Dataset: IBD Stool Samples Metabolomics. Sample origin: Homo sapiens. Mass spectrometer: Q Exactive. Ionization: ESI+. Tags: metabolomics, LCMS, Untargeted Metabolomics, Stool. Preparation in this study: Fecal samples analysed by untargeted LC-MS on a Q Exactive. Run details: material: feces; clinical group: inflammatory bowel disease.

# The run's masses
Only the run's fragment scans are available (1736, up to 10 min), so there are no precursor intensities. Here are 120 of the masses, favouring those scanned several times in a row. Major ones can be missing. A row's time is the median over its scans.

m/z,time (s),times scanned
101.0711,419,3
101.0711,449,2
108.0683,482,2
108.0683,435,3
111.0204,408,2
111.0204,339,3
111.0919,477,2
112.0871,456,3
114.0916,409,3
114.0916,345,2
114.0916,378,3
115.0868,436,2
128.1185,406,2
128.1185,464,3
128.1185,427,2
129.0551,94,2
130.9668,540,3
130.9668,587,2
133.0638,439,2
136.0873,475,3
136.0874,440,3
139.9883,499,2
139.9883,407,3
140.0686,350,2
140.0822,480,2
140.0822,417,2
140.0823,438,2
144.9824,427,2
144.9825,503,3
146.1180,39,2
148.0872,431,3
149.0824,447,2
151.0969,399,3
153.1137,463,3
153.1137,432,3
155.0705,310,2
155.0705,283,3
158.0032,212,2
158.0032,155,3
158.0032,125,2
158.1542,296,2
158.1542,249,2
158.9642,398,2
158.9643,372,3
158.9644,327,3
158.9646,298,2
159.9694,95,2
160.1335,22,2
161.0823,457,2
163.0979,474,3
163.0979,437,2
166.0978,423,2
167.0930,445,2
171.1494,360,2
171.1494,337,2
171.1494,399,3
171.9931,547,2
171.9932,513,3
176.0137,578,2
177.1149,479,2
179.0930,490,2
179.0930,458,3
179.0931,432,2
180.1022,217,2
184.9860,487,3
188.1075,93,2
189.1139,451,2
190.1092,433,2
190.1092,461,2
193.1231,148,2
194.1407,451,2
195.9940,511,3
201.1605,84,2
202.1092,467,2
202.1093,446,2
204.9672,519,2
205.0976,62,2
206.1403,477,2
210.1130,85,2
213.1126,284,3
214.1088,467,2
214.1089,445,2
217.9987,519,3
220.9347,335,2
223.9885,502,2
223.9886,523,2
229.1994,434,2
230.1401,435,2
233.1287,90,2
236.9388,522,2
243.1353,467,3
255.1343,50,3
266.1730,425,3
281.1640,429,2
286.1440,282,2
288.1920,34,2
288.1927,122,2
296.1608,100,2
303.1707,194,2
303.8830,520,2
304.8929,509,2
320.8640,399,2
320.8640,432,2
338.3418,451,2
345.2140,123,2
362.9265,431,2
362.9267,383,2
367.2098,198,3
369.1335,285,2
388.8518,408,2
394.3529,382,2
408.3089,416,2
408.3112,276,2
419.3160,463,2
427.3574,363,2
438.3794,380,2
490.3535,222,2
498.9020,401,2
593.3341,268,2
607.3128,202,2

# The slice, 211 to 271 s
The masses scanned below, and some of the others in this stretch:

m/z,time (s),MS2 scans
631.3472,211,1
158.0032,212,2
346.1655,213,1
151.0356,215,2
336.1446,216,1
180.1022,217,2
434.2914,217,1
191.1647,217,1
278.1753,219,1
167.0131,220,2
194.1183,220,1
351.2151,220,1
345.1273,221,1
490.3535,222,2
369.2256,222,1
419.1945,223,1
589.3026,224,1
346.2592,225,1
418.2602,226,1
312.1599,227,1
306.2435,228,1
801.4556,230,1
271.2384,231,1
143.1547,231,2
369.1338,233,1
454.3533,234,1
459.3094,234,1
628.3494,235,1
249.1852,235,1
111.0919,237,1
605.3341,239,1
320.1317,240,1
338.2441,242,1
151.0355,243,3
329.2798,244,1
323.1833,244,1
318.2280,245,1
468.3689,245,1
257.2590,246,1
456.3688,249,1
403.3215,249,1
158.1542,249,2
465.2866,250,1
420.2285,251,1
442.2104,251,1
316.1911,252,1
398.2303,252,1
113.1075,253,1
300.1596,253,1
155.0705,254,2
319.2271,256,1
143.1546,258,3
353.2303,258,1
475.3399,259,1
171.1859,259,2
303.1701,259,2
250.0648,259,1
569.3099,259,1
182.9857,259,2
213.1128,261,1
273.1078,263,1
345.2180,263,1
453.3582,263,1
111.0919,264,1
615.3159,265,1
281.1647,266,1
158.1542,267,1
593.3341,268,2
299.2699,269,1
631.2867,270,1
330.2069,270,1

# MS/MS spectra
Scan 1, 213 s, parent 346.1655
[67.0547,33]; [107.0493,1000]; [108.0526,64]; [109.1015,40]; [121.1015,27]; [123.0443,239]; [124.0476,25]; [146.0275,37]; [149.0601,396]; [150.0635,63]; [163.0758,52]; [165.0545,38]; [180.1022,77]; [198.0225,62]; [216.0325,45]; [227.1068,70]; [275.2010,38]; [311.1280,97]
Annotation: C19H24NO5+; most likely C19H20O5 as [M+NH4]+. No structure assigned. Confidence 0.92. Class: Diarylheptanoids.
Assigned peaks: m/z 107.0493 C7H7O+ | m/z 109.1015 C8H13+ | m/z 123.0443 C7H7O2+ | m/z 149.0601 C9H9O2+ | m/z 163.0758 C10H11O2+ | m/z 180.1022 C10H14NO2+ | m/z 227.1068 C15H15O2+ | m/z 311.1280 C19H19O4+ loss of H2O + NH3

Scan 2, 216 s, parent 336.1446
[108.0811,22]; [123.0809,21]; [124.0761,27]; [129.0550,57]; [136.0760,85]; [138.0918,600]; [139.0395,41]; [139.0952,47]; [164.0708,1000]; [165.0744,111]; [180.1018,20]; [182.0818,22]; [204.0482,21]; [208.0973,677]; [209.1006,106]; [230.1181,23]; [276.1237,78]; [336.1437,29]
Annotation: Ion formula C17H22NO6+; adduct and structure open. Confidence 0.94.
Assigned peaks: m/z 129.0550 C6H9O3+ | m/z 136.0760 C8H10NO+ | m/z 138.0918 C8H12NO+ | m/z 139.0395 C7H7O3+ | m/z 164.0708 C9H10NO2+ | m/z 208.0973 C11H14NO3+ | m/z 276.1237 C15H18NO4+ loss of C2H4O2 | m/z 336.1437 C17H22NO6+ (precursor)

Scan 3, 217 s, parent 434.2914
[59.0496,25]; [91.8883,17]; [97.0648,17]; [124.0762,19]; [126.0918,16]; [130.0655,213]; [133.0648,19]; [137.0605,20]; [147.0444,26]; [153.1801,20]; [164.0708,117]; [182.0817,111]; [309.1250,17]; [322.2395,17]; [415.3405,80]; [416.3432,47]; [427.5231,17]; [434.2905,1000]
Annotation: By mass alone: 130.0655 C9H8N+, 126.0918 C7H12NO+, 124.0762 C7H10NO+, 97.0648 C6H9O+, 59.0496 C3H7O+. Possible markers: 130.0655 (indole methylene). Formula candidates: C25H40NO5+ 0.43. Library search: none.

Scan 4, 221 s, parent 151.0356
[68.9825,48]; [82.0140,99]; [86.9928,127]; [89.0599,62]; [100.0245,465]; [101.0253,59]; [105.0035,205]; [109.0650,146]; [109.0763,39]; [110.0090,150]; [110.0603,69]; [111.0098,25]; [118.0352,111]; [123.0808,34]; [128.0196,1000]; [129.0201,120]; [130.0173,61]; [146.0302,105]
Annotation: Reads as magnesium adduct ion (MgC5H7N2O2+). Confidence 0.79.

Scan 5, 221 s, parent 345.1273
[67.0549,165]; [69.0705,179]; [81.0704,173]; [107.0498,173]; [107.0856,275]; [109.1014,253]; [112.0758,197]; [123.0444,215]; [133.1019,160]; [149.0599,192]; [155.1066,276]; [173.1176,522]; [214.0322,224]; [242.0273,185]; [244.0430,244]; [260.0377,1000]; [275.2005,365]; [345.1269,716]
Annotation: By mass alone: 155.1066 C9H15O2+, 133.1019 C10H13+, 123.0444 C7H7O2+, 112.0758 C6H10NO+, 109.1014 C8H13+, 107.0856 C8H11+, 107.0498 C7H7O+, 81.0704 C6H9+, 69.0705 C5H9+, 67.0549 C5H7+. No formula scored well. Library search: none.

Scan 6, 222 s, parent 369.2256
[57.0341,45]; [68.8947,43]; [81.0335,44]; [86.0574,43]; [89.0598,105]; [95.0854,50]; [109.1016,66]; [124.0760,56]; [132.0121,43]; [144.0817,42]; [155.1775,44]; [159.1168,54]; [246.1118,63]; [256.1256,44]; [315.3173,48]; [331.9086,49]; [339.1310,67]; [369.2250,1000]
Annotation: Ion formula C18H34NaO6+; adduct and structure open. This ion alone may not settle the call.

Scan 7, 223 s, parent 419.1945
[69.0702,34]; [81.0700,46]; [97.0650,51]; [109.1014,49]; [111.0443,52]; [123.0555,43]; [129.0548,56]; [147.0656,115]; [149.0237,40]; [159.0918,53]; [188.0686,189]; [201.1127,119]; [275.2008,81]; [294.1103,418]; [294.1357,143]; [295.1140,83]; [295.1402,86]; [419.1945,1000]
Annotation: Best ion formula, uncertain: C23H28N2NaO4+. Confidence 0.57.
Assigned peaks: m/z 69.0702 C5H9+ | m/z 81.0700 C6H9+ | m/z 97.0650 C6H9O+ | m/z 109.1014 C8H13+ | m/z 111.0443 C6H7O2+ | m/z 123.0555 C6H7N2O+ | m/z 129.0548 C6H9O3+ | m/z 147.0656 C6H11O4+ | m/z 149.0237 C8H5O3+ | m/z 159.0918 C10H11N2+ | m/z 188.0686 C9H11NNaO2+ | m/z 201.1127 C10H17O4+ | m/z 294.1103 C16H17NNaO3+ | m/z 419.1945 C23H28N2NaO4+ (precursor)
Possible structures for C23H28N2O4 [M+Na]+ (probability): 0.11 COc1ccc2c(c1)N(C(=O)CN1C(=O)C3CCCCC3C1=O)C(C)(C)C=C2C | 0.89 something else

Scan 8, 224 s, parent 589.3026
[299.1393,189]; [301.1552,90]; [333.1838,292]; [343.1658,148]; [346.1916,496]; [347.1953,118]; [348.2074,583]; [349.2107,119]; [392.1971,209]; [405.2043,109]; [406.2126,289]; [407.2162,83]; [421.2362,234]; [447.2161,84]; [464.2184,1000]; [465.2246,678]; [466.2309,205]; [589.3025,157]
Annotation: C33H41N4O6+; most likely C33H40N4O6 as [M+H]+. No structure assigned. Confidence 0.83. Class: Tetrapyrroles and derivatives.
Assigned peaks: m/z 299.1393 C17H19N2O3+ | m/z 301.1552 C17H21N2O3+ | m/z 333.1838 C21H23N3O+• | m/z 343.1658 C19H23N2O4+ | m/z 346.1916 C22H24N3O+ | m/z 348.2074 C22H26N3O+ | m/z 392.1971 C23H26N3O3+ | m/z 405.2043 C24H27N3O3+• | m/z 406.2126 C24H28N3O3+ | m/z 421.2362 C25H31N3O3+• | m/z 464.2184 C26H30N3O5+ | m/z 589.3025 C33H41N4O6+ (precursor)
Possible structures for C33H40N4O6 [M+H]+ (probability): 0.10 CC=C1C(=CC2=NC(=Cc3[nH]c(CC4NC(=O)C(CC)=C4C)c(C)c3CCC(=O)O)C(CCC(=O)O)=C2C)NC(=O)C1C (in silico) | 0.90 something else

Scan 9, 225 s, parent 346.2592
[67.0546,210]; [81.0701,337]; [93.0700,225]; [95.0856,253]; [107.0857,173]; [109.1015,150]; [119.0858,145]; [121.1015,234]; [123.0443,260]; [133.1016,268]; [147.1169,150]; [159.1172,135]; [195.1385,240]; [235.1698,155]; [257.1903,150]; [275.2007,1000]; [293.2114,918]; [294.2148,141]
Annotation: A weak lead: FA 18:2;O3, C18H32O5, [M+NH4]+. Confidence 0.68.
Assigned peaks: m/z 67.0546 C5H7+ | m/z 81.0701 C6H9+ | m/z 93.0700 C7H9+ | m/z 95.0856 C7H11+ | m/z 107.0857 C8H11+ | m/z 109.1015 C8H13+ | m/z 119.0858 C9H11+ | m/z 121.1015 C9H13+ | m/z 123.0443 C7H7O2+ | m/z 133.1016 C10H13+ | m/z 147.1169 C11H15+ | m/z 159.1172 C12H15+ | m/z 235.1698 C15H23O2+ | m/z 257.1903 C18H25O+ | m/z 275.2007 C18H27O2+ | m/z 293.2114 C18H29O3+ loss of 2 H2O + NH3

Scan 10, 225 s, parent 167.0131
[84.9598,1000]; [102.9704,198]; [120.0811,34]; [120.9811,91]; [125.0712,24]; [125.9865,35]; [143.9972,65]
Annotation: Likely inorganic or metal-containing ion. Confidence 0.80.

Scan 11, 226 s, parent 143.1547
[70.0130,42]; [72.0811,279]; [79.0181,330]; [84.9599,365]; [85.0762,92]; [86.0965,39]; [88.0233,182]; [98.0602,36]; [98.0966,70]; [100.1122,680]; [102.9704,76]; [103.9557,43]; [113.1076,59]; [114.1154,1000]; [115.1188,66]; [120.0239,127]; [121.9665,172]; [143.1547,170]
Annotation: C8H19N2+; most likely C8H18N2 as [M+H]+. No structure assigned. Confidence 0.81.
Assigned peaks: m/z 72.0811 C4H10N+ loss of C4H9N | m/z 85.0762 C4H9N2+ loss of C4H10 | m/z 98.0966 C6H12N+ loss of C2H7N | m/z 100.1122 C6H14N+ loss of C2H5N | m/z 113.1076 C6H13N2+ loss of C2H6 | m/z 143.1547 C8H19N2+ (precursor)

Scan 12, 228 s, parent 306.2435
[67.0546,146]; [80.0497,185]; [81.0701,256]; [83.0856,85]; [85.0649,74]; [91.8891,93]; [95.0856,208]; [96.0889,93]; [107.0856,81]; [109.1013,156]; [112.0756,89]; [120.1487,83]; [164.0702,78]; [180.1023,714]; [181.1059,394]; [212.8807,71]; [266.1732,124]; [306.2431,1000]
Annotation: Best ion formula, uncertain: C19H32NO2+. Confidence 0.84.
Assigned peaks: m/z 67.0546 C5H7+ | m/z 80.0497 C5H6N+ | m/z 81.0701 C6H9+ | m/z 83.0856 C6H11+ | m/z 85.0649 C5H9O+ | m/z 95.0856 C7H11+ | m/z 107.0856 C8H11+ | m/z 109.1013 C8H13+ | m/z 112.0756 C6H10NO+ | m/z 164.0702 C9H10NO2+ | m/z 180.1023 C10H14NO2+ | m/z 306.2431 C19H32NO2+ (precursor)

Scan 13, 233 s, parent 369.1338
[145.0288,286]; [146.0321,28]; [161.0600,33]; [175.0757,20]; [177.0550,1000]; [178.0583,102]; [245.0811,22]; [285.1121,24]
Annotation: Level 2: curcumin | C21H20O6 | [M+H]+ | COc1cc(C=CC(=O)CC(=O)C=Cc2ccc(O)c(OC)c2)ccc1O Could also be COc1cc(C=CC(=O)C=C(O)C=Cc2ccc(O)c(OC)c2)ccc1O. Belongs to Diarylheptanoids.
Assigned peaks: m/z 145.0288 C9H5O2+ | m/z 161.0600 C10H9O2+ | m/z 177.0550 C10H9O3+

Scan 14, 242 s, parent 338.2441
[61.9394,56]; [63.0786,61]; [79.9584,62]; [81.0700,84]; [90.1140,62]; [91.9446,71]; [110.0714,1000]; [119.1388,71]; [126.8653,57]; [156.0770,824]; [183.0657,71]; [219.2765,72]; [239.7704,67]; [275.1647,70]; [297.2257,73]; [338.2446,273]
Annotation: Likely 2-(dodecanoylamino)-3-(1H-imidazol-5-yl)propanoic acid, CCCCCCCCCCCC(=O)NC(Cc1cnc[nH]1)C(=O)O or a close isomer (C18H31N3O3, [M+H]+). Confidence 0.76. Class: Carboxylic acids and derivatives.
Assigned peaks: m/z 81.0700 C6H9+ | m/z 110.0714 C5H8N3+ | m/z 156.0770 C6H10N3O2+ | m/z 338.2446 C18H32N3O3+ (precursor)
Possible structures for C18H31N3O3 [M+H]+ (probability): 0.31 2-(dodecanoylamino)-3-(1H-imidazol-5-yl)propanoic acid, CCCCCCCCCCCC(=O)NC(Cc1cnc[nH]1)C(=O)O | 0.69 something else

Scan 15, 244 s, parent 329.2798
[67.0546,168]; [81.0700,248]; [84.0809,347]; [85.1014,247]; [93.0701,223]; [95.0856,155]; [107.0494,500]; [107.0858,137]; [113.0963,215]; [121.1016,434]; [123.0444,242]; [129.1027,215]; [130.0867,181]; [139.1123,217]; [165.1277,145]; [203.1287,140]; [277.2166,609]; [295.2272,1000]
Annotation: Best ion formula, uncertain: C18H37N2O3+. A better scan would help confirm this. Confidence 0.82.
Assigned peaks: m/z 67.0546 C5H7+ | m/z 81.0700 C6H9+ | m/z 84.0809 C5H10N+ | m/z 85.1014 C6H13+ | m/z 93.0701 C7H9+ | m/z 95.0856 C7H11+ | m/z 107.0494 C7H7O+ | m/z 107.0858 C8H11+ | m/z 113.0963 C7H13O+ | m/z 121.1016 C9H13+ | m/z 123.0444 C7H7O2+ | m/z 129.1027 C6H13N2O+ | m/z 130.0867 C6H12NO2+ | m/z 139.1123 C9H15O+ | m/z 165.1277 C11H17O+
Possible structures for C18H36N2O3 [M+H]+ (probability): 0.20 Lys-C12:0, CCCCCCCCCCCC(=O)NC(CCCCN)C(=O)O | 0.04 Lauroyl Lysine, CCCCCCCCCCCC(=O)NCCCCC(N)C(=O)O | 0.76 something else

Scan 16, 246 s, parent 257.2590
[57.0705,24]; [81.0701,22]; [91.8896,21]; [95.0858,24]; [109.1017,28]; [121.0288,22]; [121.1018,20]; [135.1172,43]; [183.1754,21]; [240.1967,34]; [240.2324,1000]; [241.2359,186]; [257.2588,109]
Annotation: A weak lead: FA 11:0 amide of putrescine, C15H32N2O, [M+H]+. Confidence 0.82.
Assigned peaks: m/z 135.1172 C10H15+ | m/z 240.2324 C15H30NO+ loss of NH3 | m/z 257.2588 C15H33N2O+ (precursor)

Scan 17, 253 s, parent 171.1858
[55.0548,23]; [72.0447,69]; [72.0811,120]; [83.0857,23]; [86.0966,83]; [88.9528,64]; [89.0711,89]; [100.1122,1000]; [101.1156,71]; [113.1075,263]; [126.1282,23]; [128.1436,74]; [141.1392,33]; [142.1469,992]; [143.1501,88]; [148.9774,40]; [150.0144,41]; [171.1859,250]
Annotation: C10H23N2+; most likely C10H22N2 as [M+H]+. No structure assigned. Confidence 0.88.
Assigned peaks: m/z 72.0811 C4H10N+ loss of C6H13N | m/z 86.0966 C5H12N+ loss of C5H11N | m/z 100.1122 C6H14N+ loss of C4H9N | m/z 113.1075 C6H13N2+ loss of C4H10 | m/z 128.1436 C8H18N+ loss of C2H5N | m/z 171.1859 C10H23N2+ (precursor)
Possible structures for C10H22N2 [M+H]+ (probability): 0.17 N,N,N',N'-tetraethylethene-1,2-diamine, CCN(C=CN(CC)CC)CC | 0.83 something else

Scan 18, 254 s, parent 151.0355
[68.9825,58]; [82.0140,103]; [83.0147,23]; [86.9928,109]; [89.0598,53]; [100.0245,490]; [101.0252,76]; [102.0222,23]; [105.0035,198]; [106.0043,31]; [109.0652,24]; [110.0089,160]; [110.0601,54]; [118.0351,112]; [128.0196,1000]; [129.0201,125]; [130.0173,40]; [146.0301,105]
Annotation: Reads as magnesium adduct ion (MgC5H7N2O2+). Confidence 0.79.

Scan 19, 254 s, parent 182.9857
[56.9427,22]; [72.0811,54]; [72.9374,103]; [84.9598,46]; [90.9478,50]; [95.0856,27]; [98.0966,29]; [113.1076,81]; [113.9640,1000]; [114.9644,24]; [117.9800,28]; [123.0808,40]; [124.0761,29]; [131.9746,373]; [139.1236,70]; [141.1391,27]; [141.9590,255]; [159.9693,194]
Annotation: Likely inorganic or metal-containing ion. Confidence 0.80.

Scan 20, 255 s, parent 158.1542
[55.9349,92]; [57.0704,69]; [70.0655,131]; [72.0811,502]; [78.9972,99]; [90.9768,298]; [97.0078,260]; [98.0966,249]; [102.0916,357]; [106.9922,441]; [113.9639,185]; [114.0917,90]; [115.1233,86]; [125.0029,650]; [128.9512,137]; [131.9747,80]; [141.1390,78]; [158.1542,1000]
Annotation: Ion formula C9H20NO+; adduct and structure open.

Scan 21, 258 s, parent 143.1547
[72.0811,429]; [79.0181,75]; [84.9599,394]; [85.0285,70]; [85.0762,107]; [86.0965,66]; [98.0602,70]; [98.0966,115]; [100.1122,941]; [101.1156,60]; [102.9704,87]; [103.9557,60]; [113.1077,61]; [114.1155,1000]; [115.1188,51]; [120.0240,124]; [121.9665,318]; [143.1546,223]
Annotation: C8H19N2+; most likely C8H18N2 as [M+H]+. No structure assigned. Confidence 0.73.
Assigned peaks: m/z 72.0811 C4H10N+ loss of C4H9N | m/z 85.0762 C4H9N2+ loss of C4H10 | m/z 86.0965 C5H12N+ loss of C3H7N | m/z 98.0966 C6H12N+ loss of C2H7N | m/z 100.1122 C6H14N+ loss of C2H5N | m/z 113.1077 C6H13N2+ loss of C2H6 | m/z 143.1546 C8H19N2+ (precursor)

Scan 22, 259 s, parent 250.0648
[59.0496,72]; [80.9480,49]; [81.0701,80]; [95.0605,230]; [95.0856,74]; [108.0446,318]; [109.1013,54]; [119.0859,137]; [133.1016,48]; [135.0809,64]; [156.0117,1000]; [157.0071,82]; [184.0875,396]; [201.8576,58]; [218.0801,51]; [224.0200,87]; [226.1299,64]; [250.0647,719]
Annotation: [M+H]+ of C11H11N3O2S, probably Sulfapyridine, Nc1ccc(S(=O)(=O)Nc2ccccn2)cc1. Confidence 0.70. Class: Benzene and substituted derivatives.
Assigned peaks: m/z 59.0496 C3H7O+ | m/z 81.0701 C6H9+ | m/z 95.0605 C5H7N2+ from *Nc1ccccn1 | m/z 108.0446 C6H6NO+ | m/z 119.0859 C9H11+ | m/z 135.0809 C9H11O+ | m/z 156.0117 C6H6NO2S+ from *S(=O)(=O)c1ccc(N)cc1 | m/z 157.0071 C5H5N2O2S+ from *S(=O)(=O)Nc1ccccn1 | m/z 184.0875 C11H10N3+ loss of H2O2S | m/z 250.0647 C11H12N3O2S+ (precursor)
Possible structures for C11H11N3O2S [M+H]+ (probability): 0.70 Sulfapyridine, Nc1ccc(S(=O)(=O)Nc2ccccn2)cc1 | 0.30 something else

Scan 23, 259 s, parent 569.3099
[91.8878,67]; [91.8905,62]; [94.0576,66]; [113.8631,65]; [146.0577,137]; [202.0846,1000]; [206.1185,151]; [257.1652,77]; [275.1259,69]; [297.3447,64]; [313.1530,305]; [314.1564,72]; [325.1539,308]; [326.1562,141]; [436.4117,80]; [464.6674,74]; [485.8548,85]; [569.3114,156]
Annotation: Best ion formula, uncertain: C32H42N4NaO4+. Confidence 0.66.
Assigned peaks: m/z 146.0577 C7H9NNaO+ | m/z 202.0846 C10H13NNaO2+ | m/z 206.1185 C12H16NO2+ | m/z 257.1652 C16H21N2O+ | m/z 275.1259 C14H20NaO4+ | m/z 313.1530 C16H22N2NaO3+ | m/z 325.1539 C17H22N2NaO3+ | m/z 569.3114 C32H42N4NaO4+ (precursor)

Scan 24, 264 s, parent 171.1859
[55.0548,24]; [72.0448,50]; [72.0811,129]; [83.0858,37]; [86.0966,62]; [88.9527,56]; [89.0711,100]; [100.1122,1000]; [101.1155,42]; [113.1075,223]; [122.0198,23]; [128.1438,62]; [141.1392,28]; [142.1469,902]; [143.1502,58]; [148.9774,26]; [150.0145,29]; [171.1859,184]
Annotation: C10H23N2+; most likely C10H22N2 as [M+H]+. No structure assigned. Confidence 0.88.
Assigned peaks: m/z 72.0811 C4H10N+ loss of C6H13N | m/z 86.0966 C5H12N+ loss of C5H11N | m/z 100.1122 C6H14N+ loss of C4H9N | m/z 113.1075 C6H13N2+ loss of C4H10 | m/z 128.1438 C8H18N+ loss of C2H5N | m/z 171.1859 C10H23N2+ (precursor)
Possible structures for C10H22N2 [M+H]+ (probability): 0.17 N,N,N',N'-tetraethylethene-1,2-diamine, CCN(C=CN(CC)CC)CC | 0.83 something else

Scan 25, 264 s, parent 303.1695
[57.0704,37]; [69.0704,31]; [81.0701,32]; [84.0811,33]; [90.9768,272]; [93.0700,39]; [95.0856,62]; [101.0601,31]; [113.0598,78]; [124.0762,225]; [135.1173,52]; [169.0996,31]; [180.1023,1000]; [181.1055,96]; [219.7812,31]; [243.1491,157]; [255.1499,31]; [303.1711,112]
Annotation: Best ion formula, uncertain: C17H23N2O3+. Confidence 0.50.
Assigned peaks: m/z 95.0856 C7H11+ | m/z 113.0598 C6H9O2+ | m/z 124.0762 C7H10NO+ | m/z 135.1173 C10H15+ | m/z 180.1023 C10H14NO2+ | m/z 243.1491 C15H19N2O+ loss of C2H4O2 | m/z 303.1711 C17H23N2O3+ (precursor)

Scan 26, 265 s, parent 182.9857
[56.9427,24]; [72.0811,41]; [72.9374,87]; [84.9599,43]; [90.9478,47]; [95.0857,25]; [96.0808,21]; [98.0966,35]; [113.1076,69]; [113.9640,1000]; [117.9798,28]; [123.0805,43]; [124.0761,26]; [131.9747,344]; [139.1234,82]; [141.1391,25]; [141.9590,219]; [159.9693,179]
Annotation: Likely inorganic or metal-containing ion. Confidence 0.80.

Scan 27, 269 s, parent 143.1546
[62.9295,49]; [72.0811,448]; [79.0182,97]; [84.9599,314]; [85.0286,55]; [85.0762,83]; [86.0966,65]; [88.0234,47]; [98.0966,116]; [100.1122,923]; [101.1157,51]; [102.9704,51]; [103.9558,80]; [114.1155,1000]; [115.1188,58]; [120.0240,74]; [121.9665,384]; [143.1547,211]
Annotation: C8H19N2+; most likely C8H18N2 as [M+H]+. No structure assigned. Confidence 0.80.
Assigned peaks: m/z 72.0811 C4H10N+ loss of C4H9N | m/z 85.0762 C4H9N2+ loss of C4H10 | m/z 86.0966 C5H12N+ loss of C3H7N | m/z 98.0966 C6H12N+ loss of C2H7N | m/z 100.1122 C6H14N+ loss of C2H5N | m/z 143.1547 C8H19N2+ (precursor)

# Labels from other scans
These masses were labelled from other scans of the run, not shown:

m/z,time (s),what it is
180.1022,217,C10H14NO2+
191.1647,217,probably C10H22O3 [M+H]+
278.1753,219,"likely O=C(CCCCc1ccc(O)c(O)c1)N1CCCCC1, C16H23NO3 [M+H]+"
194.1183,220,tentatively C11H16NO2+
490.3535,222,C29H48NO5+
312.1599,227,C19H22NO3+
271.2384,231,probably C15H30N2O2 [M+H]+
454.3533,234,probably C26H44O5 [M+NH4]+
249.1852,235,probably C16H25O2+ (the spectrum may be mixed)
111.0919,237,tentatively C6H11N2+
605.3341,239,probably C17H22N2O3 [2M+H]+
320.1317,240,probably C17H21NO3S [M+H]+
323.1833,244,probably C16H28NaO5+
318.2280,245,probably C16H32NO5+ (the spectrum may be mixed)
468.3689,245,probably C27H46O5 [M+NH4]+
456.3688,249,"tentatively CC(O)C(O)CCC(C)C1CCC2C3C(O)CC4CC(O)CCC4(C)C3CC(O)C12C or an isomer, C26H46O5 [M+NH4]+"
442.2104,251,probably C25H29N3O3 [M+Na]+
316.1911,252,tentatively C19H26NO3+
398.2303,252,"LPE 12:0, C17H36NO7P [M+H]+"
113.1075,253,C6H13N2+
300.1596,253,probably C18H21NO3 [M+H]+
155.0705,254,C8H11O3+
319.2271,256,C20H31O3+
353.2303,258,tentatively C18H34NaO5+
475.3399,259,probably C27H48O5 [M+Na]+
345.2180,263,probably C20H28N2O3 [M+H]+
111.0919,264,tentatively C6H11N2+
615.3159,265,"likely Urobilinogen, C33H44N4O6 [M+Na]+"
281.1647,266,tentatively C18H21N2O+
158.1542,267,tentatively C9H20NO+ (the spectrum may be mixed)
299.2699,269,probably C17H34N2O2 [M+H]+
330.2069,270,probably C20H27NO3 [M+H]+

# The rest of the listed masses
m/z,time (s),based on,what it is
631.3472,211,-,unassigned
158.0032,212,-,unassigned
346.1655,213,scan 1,probably C19H20O5 [M+NH4]+
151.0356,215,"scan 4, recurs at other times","probably a magnesium adduct ion (perhaps background, or a peak's tail)"
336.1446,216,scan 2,C17H22NO6+
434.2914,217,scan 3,unassigned
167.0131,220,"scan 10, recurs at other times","probably an inorganic or metal-containing ion (perhaps background, or a peak's tail)"
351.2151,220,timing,probably [M+Na]+ of the molecule that gives 346.2592 (tentatively FA 18:2;O3)
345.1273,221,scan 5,unassigned
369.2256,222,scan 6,probably C18H34NaO6+
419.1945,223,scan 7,tentatively C23H28N2NaO4+
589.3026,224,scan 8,probably C33H40N4O6 [M+H]+
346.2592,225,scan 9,"tentatively FA 18:2;O3, C18H32O5 [M+NH4]+"
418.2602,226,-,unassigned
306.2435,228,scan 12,tentatively C19H32NO2+
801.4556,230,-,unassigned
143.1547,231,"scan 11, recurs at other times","probably C8H18N2 [M+H]+ (perhaps background, or a peak's tail)"
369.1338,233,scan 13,"putatively curcumin or an isomer, C21H20O6 [M+H]+"
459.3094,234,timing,probably [M+Na]+ of the molecule that gives 454.3533 (C26H44O5)
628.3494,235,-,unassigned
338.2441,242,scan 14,"likely 2-(dodecanoylamino)-3-(1H-imidazol-5-yl)propanoic acid or an isomer, C18H31N3O3 [M+H]+"
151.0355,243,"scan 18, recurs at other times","probably a magnesium adduct ion (perhaps background, or a peak's tail)"
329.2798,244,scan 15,tentatively C18H37N2O3+
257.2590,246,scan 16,"tentatively FA 11:0 amide of putrescine, C15H32N2O [M+H]+"
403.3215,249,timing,probably [M+H-2H2O]+ of the molecule that gives 456.3688 (C26H46O5)
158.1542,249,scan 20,probably C9H20NO+
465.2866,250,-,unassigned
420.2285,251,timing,probably [M+H]+ of the molecule that gives 442.2104 (C25H29N3O3)
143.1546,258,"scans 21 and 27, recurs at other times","probably C8H18N2 [M+H]+ (perhaps background, or a peak's tail)"
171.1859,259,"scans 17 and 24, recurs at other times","probably C10H22N2 [M+H]+ (perhaps background, or a peak's tail)"
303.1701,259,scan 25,tentatively C17H23N2O3+
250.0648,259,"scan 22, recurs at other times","likely Sulfapyridine, C11H11N3O2S [M+H]+, often an added standard (perhaps background, or a peak's tail)"
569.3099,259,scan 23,tentatively C32H42N4NaO4+
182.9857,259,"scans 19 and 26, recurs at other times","probably an inorganic or metal-containing ion (perhaps background, or a peak's tail)"
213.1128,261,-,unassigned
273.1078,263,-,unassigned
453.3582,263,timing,probably [M+H]+ of the molecule that gives 475.3399 (C27H48O5)
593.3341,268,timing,probably [M+H]+ of the molecule that gives 615.3159 (likely Urobilinogen)
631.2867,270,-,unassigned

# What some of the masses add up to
- At 225 s, 2 masses probably come from one molecule, tentatively FA 18:2;O3 (C18H32O5): 346.2592 [M+NH4]+ and 351.2151 [M+Na]+.
- At 234 s, 2 masses probably come from one molecule, C26H44O5: 454.3533 [M+NH4]+ and 459.3094 [M+Na]+.
- At 249 s, 2 masses probably come from one molecule, tentatively CC(O)C(O)CCC(C)C1CCC2C3C(O)CC4CC(O)CCC4(C)C3CC(O)C12C or an isomer (C26H46O5): 456.3688 [M+NH4]+ and 403.3215 [M+H-2H2O]+.
- At 251 s, 2 masses probably come from one molecule, C25H29N3O3: 442.2104 [M+Na]+ and 420.2285 [M+H]+.
- At 259 s, 2 masses probably come from one molecule, C27H48O5: 475.3399 [M+Na]+ and 453.3582 [M+H]+.
- At 265 s, 2 masses probably come from one molecule, likely Urobilinogen (C33H44N4O6): 615.3159 [M+Na]+ and 593.3341 [M+H]+.